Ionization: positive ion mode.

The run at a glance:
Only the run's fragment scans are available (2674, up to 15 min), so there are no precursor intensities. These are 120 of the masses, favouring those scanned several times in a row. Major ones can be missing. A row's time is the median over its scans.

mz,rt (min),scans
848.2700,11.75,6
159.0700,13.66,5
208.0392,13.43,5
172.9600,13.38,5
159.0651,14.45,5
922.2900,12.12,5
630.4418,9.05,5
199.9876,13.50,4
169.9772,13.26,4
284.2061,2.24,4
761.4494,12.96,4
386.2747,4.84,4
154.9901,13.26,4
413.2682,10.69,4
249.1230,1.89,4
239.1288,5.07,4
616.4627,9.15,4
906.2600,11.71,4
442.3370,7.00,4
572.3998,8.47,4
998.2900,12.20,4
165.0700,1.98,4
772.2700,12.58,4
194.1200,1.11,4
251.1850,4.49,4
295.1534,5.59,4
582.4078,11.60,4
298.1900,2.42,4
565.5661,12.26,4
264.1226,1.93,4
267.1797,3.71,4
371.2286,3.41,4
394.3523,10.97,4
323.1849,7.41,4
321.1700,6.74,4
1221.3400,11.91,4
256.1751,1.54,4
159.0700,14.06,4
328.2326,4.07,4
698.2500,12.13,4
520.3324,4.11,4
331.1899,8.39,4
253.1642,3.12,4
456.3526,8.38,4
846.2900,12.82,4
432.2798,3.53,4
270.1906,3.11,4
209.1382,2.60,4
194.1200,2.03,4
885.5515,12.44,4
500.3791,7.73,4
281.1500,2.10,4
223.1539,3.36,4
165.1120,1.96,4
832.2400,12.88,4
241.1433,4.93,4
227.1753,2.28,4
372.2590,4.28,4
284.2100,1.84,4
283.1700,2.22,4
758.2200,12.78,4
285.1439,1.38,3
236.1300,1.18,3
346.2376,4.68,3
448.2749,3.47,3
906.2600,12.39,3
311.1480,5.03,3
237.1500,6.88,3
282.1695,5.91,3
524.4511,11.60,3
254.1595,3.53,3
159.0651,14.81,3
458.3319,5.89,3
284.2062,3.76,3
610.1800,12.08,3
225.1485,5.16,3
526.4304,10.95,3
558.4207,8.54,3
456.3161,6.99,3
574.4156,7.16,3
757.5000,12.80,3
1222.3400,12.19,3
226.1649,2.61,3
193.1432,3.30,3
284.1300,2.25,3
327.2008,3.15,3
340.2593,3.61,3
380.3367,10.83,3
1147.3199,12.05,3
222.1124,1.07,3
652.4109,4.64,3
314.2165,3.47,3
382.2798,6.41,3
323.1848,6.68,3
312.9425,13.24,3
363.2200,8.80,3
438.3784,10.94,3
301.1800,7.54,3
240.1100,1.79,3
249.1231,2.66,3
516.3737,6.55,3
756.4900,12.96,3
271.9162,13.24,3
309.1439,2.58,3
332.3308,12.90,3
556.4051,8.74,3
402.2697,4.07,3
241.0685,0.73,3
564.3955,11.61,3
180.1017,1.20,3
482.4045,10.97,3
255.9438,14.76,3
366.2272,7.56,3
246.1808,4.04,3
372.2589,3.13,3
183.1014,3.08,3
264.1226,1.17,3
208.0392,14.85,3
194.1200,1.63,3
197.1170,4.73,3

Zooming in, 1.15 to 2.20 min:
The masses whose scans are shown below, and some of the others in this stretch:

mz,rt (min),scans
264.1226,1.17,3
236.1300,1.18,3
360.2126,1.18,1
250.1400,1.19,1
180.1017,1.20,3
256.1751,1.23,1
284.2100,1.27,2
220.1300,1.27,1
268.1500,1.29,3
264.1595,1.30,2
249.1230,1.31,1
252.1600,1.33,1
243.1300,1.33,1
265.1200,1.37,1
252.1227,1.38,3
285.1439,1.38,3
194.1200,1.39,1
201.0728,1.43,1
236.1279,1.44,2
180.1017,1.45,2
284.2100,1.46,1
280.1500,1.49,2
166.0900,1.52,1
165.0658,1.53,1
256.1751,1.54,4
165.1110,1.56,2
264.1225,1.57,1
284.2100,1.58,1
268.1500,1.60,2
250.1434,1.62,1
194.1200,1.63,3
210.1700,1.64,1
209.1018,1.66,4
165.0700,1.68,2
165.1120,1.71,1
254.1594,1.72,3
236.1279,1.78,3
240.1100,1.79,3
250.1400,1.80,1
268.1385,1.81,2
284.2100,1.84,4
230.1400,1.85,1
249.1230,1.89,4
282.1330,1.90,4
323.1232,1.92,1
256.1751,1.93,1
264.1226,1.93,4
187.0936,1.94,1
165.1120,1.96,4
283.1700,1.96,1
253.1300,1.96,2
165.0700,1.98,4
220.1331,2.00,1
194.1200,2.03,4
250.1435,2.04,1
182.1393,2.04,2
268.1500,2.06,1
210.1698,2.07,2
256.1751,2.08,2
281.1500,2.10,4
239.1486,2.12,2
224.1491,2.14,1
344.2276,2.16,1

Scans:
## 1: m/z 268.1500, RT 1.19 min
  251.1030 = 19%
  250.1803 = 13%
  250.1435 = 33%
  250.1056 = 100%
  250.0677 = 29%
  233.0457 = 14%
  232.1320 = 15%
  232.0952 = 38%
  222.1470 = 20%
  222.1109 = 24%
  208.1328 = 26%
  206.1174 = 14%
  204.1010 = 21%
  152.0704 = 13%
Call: Not annotated.

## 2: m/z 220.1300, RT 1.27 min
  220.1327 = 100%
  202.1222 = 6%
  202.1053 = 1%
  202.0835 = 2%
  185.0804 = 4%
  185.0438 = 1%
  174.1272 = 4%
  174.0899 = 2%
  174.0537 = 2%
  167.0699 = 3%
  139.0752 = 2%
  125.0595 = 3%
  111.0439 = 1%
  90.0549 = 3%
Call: Ion formula C13H18NO2+; adduct and structure open.
Assigned peaks: 220.1327 C13H18NO2+ precursor | 202.1222 C13H16NO+ (H2O lost) | 174.1272 C12H16N+ (CH2O2 lost) | 139.0752 C8H11O2+ (C5H7N lost) | 125.0595 C7H9O2+ (C6H9N lost) | 111.0439 C6H7O2+ (C7H11N lost) | 90.0549 C3H8NO2+ (C10H10 lost)

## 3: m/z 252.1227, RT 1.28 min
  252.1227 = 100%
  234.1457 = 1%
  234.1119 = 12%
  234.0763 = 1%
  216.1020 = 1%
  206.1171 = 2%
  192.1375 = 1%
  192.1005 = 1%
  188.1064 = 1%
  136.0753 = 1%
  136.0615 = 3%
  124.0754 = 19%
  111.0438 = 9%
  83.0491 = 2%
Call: Ion formula C13H18NO4+; adduct and structure open.
Assigned peaks: 252.1227 C13H18NO4+ precursor | 234.1119 C13H16NO3+ (H2O lost) | 216.1020 C13H14NO2+ (2 H2O lost) | 206.1171 C12H16NO2+ (CH2O2 lost) | 188.1064 C12H14NO+ (CH2O2 + H2O lost) | 124.0754 C7H10NO+ (C6H8O3 lost) | 111.0438 C6H7O2+ (C7H11NO2 lost) | 83.0491 C5H7O+ (C8H11NO3 lost)

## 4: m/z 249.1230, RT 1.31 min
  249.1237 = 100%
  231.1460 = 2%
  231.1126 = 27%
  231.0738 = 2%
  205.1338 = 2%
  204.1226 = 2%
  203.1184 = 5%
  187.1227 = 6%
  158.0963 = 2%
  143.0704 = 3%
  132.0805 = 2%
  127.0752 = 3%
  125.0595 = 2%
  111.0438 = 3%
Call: Ion formula C13H17N2O3+; adduct and structure open.
Assigned peaks: 249.1237 C13H17N2O3+ precursor | 231.1126 C13H15N2O2+ (H2O lost) | 205.1338 C12H17N2O+ (CO2 lost) | 203.1184 C12H15N2O+ (CH2O2 lost) | 187.1227 C12H15N2+ (CH2O3 lost) | 158.0963 C11H12N+ (C2H5NO3 lost) | 143.0704 C7H11O3+ (C6H6N2 lost) | 132.0805 C9H10N+ (C4H7NO3 lost) | 127.0752 C7H11O2+ (C6H6N2O lost) | 125.0595 C7H9O2+ (C6H8N2O lost) | 111.0438 C6H7O2+ (C7H10N2O lost)

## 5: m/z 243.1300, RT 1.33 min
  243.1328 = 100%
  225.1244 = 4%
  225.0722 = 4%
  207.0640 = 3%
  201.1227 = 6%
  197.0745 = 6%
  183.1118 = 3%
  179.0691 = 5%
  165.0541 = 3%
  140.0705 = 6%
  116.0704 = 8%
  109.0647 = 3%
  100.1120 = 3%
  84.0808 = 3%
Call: Fragments with one fitting formula: 116.0704 C5H10NO2+, 100.1120 C6H14N+, 84.0808 C5H10N+. Often a marker: 84.0808 (lysine or pipecolate immonium); isomers are possible.

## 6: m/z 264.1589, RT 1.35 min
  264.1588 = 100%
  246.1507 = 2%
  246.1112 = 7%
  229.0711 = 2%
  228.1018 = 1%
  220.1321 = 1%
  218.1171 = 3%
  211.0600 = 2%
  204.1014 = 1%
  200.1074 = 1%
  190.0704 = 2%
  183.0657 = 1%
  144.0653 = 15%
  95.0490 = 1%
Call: Ion formula C15H22NO3+; adduct and structure open.
Assigned peaks: 264.1588 C15H22NO3+ precursor | 220.1321 C13H18NO2+ (C2H4O lost) | 218.1171 C13H16NO2+ (C2H6O lost) | 204.1014 C12H14NO2+ (C3H8O lost) | 200.1074 C13H14NO+ | 144.0653 C6H10NO3+ (C9H12 lost) | 95.0490 C6H7O+ (C9H15NO2 lost)

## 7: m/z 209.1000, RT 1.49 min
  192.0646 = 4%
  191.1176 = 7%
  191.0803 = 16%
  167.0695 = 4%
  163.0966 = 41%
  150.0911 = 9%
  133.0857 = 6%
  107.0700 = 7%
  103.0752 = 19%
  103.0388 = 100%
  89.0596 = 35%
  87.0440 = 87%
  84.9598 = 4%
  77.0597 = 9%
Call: Fragments with one fitting formula: 107.0700 C4H11O3+, 103.0752 C5H11O2+, 103.0388 C4H7O3+, 89.0596 C4H9O2+, 87.0440 C4H7O2+, 77.0597 C3H9O2+. Often a marker: 89.0596 (polyethylene glycol unit); isomers are possible.

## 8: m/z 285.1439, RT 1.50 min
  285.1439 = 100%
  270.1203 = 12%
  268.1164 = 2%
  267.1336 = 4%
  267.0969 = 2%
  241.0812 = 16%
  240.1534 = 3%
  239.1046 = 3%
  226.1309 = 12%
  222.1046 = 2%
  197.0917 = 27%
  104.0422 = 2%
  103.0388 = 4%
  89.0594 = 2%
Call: C13H21N2O5+; most likely C13H20N2O5 as [M+H]+. No structure assigned. Class: Carboxylic acids and derivatives.
Assigned peaks: 285.1439 C13H21N2O5+ precursor | 270.1203 C12H18N2O5+• | 267.1336 C13H19N2O4+ (H2O lost) | 241.0812 C10H13N2O5+ (C3H8 lost) | 226.1309 C11H18N2O3+• | 197.0917 C9H13N2O3+ (C4H8O2 lost) | 103.0388 C4H7O3+ (C9H14N2O2 lost) | 89.0594 C4H9O2+ (C9H12N2O3 lost)
Candidates for C13H20N2O5 [M+H]+, with the chance of each: Palythene, CC=CNC1=C(OC)C(=NCC(=O)O)CC(O)(CO)C1: 31% | other: 69%

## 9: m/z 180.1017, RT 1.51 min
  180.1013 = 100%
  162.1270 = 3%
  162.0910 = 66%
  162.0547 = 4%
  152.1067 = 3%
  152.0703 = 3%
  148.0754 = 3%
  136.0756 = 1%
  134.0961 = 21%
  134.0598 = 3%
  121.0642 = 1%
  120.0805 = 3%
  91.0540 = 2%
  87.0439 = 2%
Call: C10H14NO2+; most likely C10H13NO2 as [M+H]+. No structure assigned.
Assigned peaks: 180.1013 C10H14NO2+ precursor | 162.0910 C10H12NO+ (H2O lost) | 152.1067 C9H14NO+ (CO lost) | 152.0703 C8H10NO2+ (C2H4 lost) | 148.0754 C9H10NO+ (CH4O lost) | 134.0961 C9H12N+ (CH2O2 lost) | 134.0598 C8H8NO+ (C2H6O lost) | 120.0805 C8H10N+ (C2H4O2 lost)
Candidates for C10H13NO2 [M+H]+, with the chance of each: fusaric acid, CCCCc1ccc(C(=O)O)nc1: 10% | 3-(5-ethyl-2-pyridinyl)propanoic acid, CCc1ccc(CCC(=O)O)nc1: 4% | other: 86%

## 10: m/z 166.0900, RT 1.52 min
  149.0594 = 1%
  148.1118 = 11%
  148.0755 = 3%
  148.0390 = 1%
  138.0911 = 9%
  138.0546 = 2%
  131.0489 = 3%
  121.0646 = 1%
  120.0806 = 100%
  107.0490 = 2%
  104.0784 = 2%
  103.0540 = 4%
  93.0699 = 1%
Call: Unknown.

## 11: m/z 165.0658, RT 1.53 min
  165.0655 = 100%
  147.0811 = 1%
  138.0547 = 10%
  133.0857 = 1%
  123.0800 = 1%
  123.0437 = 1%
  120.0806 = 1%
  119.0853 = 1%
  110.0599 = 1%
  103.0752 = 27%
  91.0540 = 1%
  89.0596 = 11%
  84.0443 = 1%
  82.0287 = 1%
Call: Ion formula C8H9N2O2+; adduct and structure open.

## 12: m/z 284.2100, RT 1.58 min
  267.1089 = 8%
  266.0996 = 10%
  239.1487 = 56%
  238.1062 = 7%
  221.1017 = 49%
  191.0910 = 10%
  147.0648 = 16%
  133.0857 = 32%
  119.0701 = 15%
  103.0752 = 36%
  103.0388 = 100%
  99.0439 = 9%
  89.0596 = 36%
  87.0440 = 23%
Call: Unassigned.

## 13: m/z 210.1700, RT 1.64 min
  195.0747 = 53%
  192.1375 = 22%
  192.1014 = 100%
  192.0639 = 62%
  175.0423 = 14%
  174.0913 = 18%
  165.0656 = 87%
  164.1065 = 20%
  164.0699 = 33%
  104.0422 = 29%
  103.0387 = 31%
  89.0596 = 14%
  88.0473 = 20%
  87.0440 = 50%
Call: No confident match or formula.

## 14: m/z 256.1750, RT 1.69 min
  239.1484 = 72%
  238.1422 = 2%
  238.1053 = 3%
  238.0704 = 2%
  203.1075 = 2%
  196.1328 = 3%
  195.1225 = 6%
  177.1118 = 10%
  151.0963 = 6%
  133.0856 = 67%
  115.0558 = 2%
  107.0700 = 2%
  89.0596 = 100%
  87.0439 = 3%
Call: [M+NH4]+ of C10H22O6; best candidate, uncertain: pentaethylene glycol, OCCOCCOCCOCCOCCO.
Assigned peaks: 239.1484 C10H23O6+ (NH3 lost) | 195.1225 C8H19O5+ (C2H7NO lost) | 177.1118 C8H17O4+ | 151.0963 C6H15O4+ (C4H11NO2 lost) | 89.0596 C4H9O2+
Candidates for C10H22O6 [M+NH4]+, with the chance of each: pentaethylene glycol, OCCOCCOCCOCCOCCO: 51% | other: 49%

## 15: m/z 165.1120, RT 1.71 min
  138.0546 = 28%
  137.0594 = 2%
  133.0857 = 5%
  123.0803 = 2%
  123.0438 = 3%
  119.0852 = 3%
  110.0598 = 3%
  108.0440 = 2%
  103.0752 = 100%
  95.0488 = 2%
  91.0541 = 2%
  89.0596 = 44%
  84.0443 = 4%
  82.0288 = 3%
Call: [M+H]+ of C7H16O4, probably Triethylene glycol monomethyl ether, COCCOCCOCCO.
Assigned peaks: 103.0752 C5H11O2+ (piece *CCOCCOC) | 89.0596 C4H9O2+ (C3H8O2 lost)
Candidates for C7H16O4 [M+H]+, with the chance of each: Triethylene glycol monomethyl ether, COCCOCCOCCO: 75% | other: 25%

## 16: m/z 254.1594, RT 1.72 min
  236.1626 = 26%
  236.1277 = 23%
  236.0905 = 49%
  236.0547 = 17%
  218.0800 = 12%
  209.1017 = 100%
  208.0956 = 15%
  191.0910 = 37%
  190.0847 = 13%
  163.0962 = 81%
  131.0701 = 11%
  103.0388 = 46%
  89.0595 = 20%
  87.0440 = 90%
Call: C10H24NO6+; most likely C10H20O6 as [M+NH4]+. No structure assigned.
Assigned peaks: 209.1017 C8H17O6+ (C2H7N lost) | 191.0910 C8H15O5+ | 163.0962 C7H15O4+ (C3H9NO2 lost) | 131.0701 C6H11O3+ | 103.0388 C4H7O3+ | 89.0595 C4H9O2+ (C6H15NO4 lost) | 87.0440 C4H7O2+

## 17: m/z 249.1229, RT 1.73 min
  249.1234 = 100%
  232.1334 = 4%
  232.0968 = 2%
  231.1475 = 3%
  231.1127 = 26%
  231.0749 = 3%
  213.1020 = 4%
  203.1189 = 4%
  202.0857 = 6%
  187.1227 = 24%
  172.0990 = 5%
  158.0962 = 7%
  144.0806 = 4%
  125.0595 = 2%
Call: C13H17N2O3+; most likely C13H16N2O3 as [M+H]+. No structure assigned.
Assigned peaks: 249.1234 C13H17N2O3+ precursor | 232.0968 C13H14NO3+ (NH3 lost) | 231.1127 C13H15N2O2+ (H2O lost) | 213.1020 C13H13N2O+ (2 H2O lost) | 202.0857 C12H12NO2+ (CH5NO lost) | 187.1227 C12H15N2+ (CH2O3 lost) | 172.0990 C11H12N2+• | 158.0962 C11H12N+ (C2H5NO3 lost) | 144.0806 C10H10N+ (C3H7NO3 lost) | 125.0595 C7H9O2+ (C6H8N2O lost)

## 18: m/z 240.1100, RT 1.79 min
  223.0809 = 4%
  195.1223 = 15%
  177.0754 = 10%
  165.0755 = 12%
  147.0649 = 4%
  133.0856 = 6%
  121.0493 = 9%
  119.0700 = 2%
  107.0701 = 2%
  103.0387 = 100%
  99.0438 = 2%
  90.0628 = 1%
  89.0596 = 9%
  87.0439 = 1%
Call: Fragments with one fitting formula: 103.0387 C4H7O3+, 89.0596 C4H9O2+. Ranked ion formulas (unconfirmed): C7H19N3O4P+ 0.18.

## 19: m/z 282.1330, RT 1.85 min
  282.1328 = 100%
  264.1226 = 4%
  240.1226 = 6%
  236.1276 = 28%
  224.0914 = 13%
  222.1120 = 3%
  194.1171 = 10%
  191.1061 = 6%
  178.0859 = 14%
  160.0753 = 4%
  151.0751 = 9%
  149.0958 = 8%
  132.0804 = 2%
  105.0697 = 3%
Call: C14H20NO5+; most likely C14H19NO5 as [M+H]+. No structure assigned. Class: Carboxylic acids and derivatives.
Assigned peaks: 282.1328 C14H20NO5+ precursor | 264.1226 C14H18NO4+ (H2O lost) | 240.1226 C12H18NO4+ (C2H2O lost) | 236.1276 C13H18NO3+ (CH2O2 lost) | 224.0914 C11H14NO4+ (C3H6O lost) | 222.1120 C12H16NO3+ (C2H4O2 lost) | 194.1171 C11H16NO2+ (C3H4O3 lost) | 191.1061 C12H15O2+ (C2H5NO3 lost) | 178.0859 C10H12NO2+ (C4H8O3 lost) | 160.0753 C10H10NO+ (C4H10O4 lost) | 151.0751 C9H11O2+ (C5H9NO3 lost) | 149.0958 C10H13O+ (C4H7NO4 lost) | 132.0804 C9H10N+ (C5H10O5 lost) | 105.0697 C8H9+ (C6H11NO5 lost)
Candidates for C14H19NO5 [M+H]+, with the chance of each: CC(=O)C=CC=C(C)C1CNC(C(=O)O)C1CC(=O)O (in silico): 22% | other: 78%

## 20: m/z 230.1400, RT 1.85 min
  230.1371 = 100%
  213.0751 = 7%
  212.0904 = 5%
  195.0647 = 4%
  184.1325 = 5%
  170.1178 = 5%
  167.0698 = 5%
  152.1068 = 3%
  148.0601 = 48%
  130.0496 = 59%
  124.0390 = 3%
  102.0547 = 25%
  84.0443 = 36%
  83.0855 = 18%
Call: Fragments with one fitting formula: 170.1178 C9H16NO2+, 152.1068 C9H14NO+, 148.0601 C5H10NO4+, 130.0496 C5H8NO3+, 102.0547 C4H8NO2+, 84.0443 C4H6NO+, 83.0855 C6H11+. Often a marker: 84.0443 (glutamate or glutamine fragment); isomers are possible.

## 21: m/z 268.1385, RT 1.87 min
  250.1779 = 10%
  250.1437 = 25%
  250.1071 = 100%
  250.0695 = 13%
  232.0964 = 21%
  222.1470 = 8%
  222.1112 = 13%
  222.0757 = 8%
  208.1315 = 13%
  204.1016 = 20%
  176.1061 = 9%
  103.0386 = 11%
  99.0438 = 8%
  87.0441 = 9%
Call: Fragments with one fitting formula: 103.0386 C4H7O3+, 87.0441 C4H7O2+.

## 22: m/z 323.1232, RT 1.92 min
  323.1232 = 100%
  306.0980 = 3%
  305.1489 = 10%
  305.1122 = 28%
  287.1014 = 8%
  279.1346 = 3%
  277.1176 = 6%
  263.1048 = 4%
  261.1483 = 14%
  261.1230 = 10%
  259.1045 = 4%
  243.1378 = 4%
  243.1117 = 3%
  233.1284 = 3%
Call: Ion formula C15H19N2O6+; adduct and structure open.
Assigned peaks: 323.1232 C15H19N2O6+ precursor | 305.1122 C15H17N2O5+ (H2O lost) | 287.1014 C15H15N2O4+ (2 H2O lost) | 277.1176 C14H17N2O4+ (CH2O2 lost) | 261.1230 C14H17N2O3+ (CH2O3 lost) | 259.1045 C11H17NO6+• | 243.1117 C14H15N2O2+ (CH4O4 lost) | 233.1284 C13H17N2O2+ (C2H2O4 lost)

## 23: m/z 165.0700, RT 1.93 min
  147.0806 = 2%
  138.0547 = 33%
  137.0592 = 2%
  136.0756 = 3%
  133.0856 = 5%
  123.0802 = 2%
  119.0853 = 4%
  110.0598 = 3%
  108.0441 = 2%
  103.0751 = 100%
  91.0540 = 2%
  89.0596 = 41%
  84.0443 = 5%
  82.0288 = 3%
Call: Fragments with one fitting formula: 103.0751 C5H11O2+, 89.0596 C4H9O2+. Often a marker: 89.0596 (polyethylene glycol unit); isomers are possible.

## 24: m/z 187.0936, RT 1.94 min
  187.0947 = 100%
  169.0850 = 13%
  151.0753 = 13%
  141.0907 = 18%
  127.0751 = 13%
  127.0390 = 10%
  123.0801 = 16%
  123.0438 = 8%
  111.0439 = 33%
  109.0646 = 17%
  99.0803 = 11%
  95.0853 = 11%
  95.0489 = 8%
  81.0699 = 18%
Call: Fragments with one fitting formula: 127.0390 C6H7O3+, 111.0439 C6H7O2+.

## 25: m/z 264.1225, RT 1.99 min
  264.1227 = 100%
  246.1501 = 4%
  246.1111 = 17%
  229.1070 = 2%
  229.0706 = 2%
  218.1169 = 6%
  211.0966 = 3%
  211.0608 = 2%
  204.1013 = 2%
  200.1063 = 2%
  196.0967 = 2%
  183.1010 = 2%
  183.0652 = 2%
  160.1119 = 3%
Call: Ion formula C14H18NO4+; adduct and structure open.
Assigned peaks: 264.1227 C14H18NO4+ precursor | 246.1111 C14H16NO3+ (H2O lost) | 218.1169 C13H16NO2+ (CH2O2 lost) | 211.0966 C11H15O4+ (C3H3N lost) | 204.1013 C12H14NO2+ (C2H4O2 lost) | 200.1063 C13H14NO+ (CH2O2 + H2O lost) | 196.0967 C10H14NO3+ (C4H4O lost) | 183.1010 C10H15O3+ (C4H3NO lost) | 183.0652 C9H11O4+ (C5H7N lost) | 160.1119 C11H14N+ (C3H4O4 lost)

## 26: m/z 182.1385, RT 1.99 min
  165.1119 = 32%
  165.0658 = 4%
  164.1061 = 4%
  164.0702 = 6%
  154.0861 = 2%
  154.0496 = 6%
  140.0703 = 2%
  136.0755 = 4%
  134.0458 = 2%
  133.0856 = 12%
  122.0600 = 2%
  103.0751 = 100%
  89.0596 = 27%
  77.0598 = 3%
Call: [M+NH4]+ of C7H16O4, probably Triethylene glycol monomethyl ether, COCCOCCOCCO.
Assigned peaks: 165.1119 C7H17O4+ (NH3 lost) | 103.0751 C5H11O2+ (piece *CCOCCOC) | 89.0596 C4H9O2+
Candidates for C7H16O4 [M+NH4]+, with the chance of each: Triethylene glycol monomethyl ether, COCCOCCOCCO: 80% | other: 20%

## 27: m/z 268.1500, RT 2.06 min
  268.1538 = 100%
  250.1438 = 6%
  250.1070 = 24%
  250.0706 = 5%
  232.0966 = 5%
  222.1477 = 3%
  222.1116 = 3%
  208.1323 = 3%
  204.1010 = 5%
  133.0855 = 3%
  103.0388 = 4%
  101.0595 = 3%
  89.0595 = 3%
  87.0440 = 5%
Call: Fragments with one fitting formula: 103.0388 C4H7O3+, 101.0595 C5H9O2+, 89.0595 C4H9O2+, 87.0440 C4H7O2+.

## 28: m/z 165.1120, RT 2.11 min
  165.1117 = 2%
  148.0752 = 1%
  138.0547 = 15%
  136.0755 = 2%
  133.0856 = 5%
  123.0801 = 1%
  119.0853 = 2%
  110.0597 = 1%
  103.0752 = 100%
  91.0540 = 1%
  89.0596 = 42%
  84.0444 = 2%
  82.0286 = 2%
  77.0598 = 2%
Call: [M+H]+ of C7H16O4, probably Triethylene glycol monomethyl ether, COCCOCCOCCO.
Assigned peaks: 165.1117 C7H17O4+ precursor | 103.0752 C5H11O2+ (piece *CCOCCOC) | 89.0596 C4H9O2+ (C3H8O2 lost)
Candidates for C7H16O4 [M+H]+, with the chance of each: Triethylene glycol monomethyl ether, COCCOCCOCCO: 75% | other: 25%

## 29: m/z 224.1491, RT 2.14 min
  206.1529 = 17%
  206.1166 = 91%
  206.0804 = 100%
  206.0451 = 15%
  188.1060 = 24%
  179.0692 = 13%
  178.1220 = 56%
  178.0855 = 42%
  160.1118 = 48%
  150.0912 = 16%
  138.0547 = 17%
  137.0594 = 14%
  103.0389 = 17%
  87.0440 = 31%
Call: Best ion formula, uncertain: C9H22NO5+. This spectrum alone may not be enough to confirm it.

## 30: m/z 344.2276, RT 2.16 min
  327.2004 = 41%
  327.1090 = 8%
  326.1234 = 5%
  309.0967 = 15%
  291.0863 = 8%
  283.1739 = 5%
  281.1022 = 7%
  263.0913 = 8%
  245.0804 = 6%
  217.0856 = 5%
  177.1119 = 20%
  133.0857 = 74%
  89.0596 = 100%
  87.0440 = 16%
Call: Likely heptaethylene glycol, OCCOCCOCCOCCOCCOCCOCCO or a close isomer (C14H30O8, [M+NH4]+).
Assigned peaks: 327.2004 C14H31O8+ (NH3 lost) | 283.1739 C12H27O7+ (C2H7NO lost) | 177.1119 C8H17O4+ | 89.0596 C4H9O2+ | 87.0440 C4H7O2+
Candidates for C14H30O8 [M+NH4]+, with the chance of each: heptaethylene glycol, OCCOCCOCCOCCOCCOCCOCCO: 15% | other: 85%

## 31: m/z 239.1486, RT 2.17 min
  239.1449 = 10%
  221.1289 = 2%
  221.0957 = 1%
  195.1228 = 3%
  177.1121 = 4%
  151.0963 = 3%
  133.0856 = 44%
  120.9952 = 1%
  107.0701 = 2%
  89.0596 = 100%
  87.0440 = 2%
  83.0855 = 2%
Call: Ion formula C10H23O6+; adduct and structure open.
Assigned peaks: 177.1121 C8H17O4+ (C2H6O2 lost) | 89.0596 C4H9O2+ (C6H14O4 lost)

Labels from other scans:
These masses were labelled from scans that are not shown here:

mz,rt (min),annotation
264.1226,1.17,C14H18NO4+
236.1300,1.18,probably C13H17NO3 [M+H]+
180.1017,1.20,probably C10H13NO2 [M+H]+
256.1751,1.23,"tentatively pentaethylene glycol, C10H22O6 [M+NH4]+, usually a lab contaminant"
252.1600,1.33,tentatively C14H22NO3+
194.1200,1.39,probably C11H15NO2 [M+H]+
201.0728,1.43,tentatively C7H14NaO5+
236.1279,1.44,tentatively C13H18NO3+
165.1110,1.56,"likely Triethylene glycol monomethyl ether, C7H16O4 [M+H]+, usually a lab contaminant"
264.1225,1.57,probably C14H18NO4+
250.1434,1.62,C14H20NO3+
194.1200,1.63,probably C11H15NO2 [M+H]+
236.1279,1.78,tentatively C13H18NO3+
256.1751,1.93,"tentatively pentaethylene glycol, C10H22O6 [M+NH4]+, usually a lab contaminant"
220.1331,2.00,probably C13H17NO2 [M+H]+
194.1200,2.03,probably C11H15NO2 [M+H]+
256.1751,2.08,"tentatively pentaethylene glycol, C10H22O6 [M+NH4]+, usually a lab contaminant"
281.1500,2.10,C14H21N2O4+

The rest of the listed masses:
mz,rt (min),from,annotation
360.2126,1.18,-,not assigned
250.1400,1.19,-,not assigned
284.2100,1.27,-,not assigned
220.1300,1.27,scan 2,C13H18NO2+
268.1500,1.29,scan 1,not assigned
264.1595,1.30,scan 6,C15H22NO3+
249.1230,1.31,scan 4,C13H17N2O3+
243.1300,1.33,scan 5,not assigned
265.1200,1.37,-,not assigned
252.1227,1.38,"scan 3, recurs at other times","C13H18NO4+ (perhaps background, or a peak's tail)"
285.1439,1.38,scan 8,probably C13H20N2O5 [M+H]+
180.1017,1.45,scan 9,probably C10H13NO2 [M+H]+
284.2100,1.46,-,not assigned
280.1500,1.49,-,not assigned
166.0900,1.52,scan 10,not assigned
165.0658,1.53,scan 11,probably C8H9N2O2+
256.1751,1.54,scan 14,"tentatively pentaethylene glycol, C10H22O6 [M+NH4]+, usually a lab contaminant"
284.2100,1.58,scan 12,not assigned
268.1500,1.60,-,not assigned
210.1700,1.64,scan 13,not assigned
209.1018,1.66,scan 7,not assigned
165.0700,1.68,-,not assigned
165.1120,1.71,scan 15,"likely Triethylene glycol monomethyl ether, C7H16O4 [M+H]+, usually a lab contaminant"
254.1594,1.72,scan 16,probably C10H20O6 [M+NH4]+
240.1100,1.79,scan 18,not assigned
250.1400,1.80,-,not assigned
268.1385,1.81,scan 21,not assigned
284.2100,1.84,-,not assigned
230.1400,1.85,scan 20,not assigned
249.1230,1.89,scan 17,probably C13H16N2O3 [M+H]+
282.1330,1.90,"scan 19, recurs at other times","probably C14H19NO5 [M+H]+ (perhaps background, or a peak's tail)"
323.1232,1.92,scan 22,C15H19N2O6+
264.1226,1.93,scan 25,C14H18NO4+
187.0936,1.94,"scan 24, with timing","probably [M+Na]+ of the molecule that gives 165.1120 (likely Triethylene glycol monomethyl ether), usually a lab contaminant"
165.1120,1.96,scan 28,"likely Triethylene glycol monomethyl ether, C7H16O4 [M+H]+, usually a lab contaminant"
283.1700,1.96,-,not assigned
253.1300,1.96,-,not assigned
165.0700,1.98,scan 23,not assigned
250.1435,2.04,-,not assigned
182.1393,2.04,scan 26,"likely Triethylene glycol monomethyl ether, C7H16O4 [M+NH4]+, usually a lab contaminant"
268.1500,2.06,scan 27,not assigned
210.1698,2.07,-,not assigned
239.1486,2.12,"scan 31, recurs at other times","C10H23O6+ (perhaps background, or a peak's tail)"
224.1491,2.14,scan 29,tentatively C9H22NO5+
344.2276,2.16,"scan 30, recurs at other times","likely heptaethylene glycol or an isomer, C14H30O8 [M+NH4]+, usually a lab contaminant (perhaps background, or a peak's tail)"

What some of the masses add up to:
- At 1.96 min, 2 masses probably come from one molecule, likely Triethylene glycol monomethyl ether (C7H16O4), usually a lab contaminant: 165.1120 [M+H]+ and 187.0936 [M+Na]+.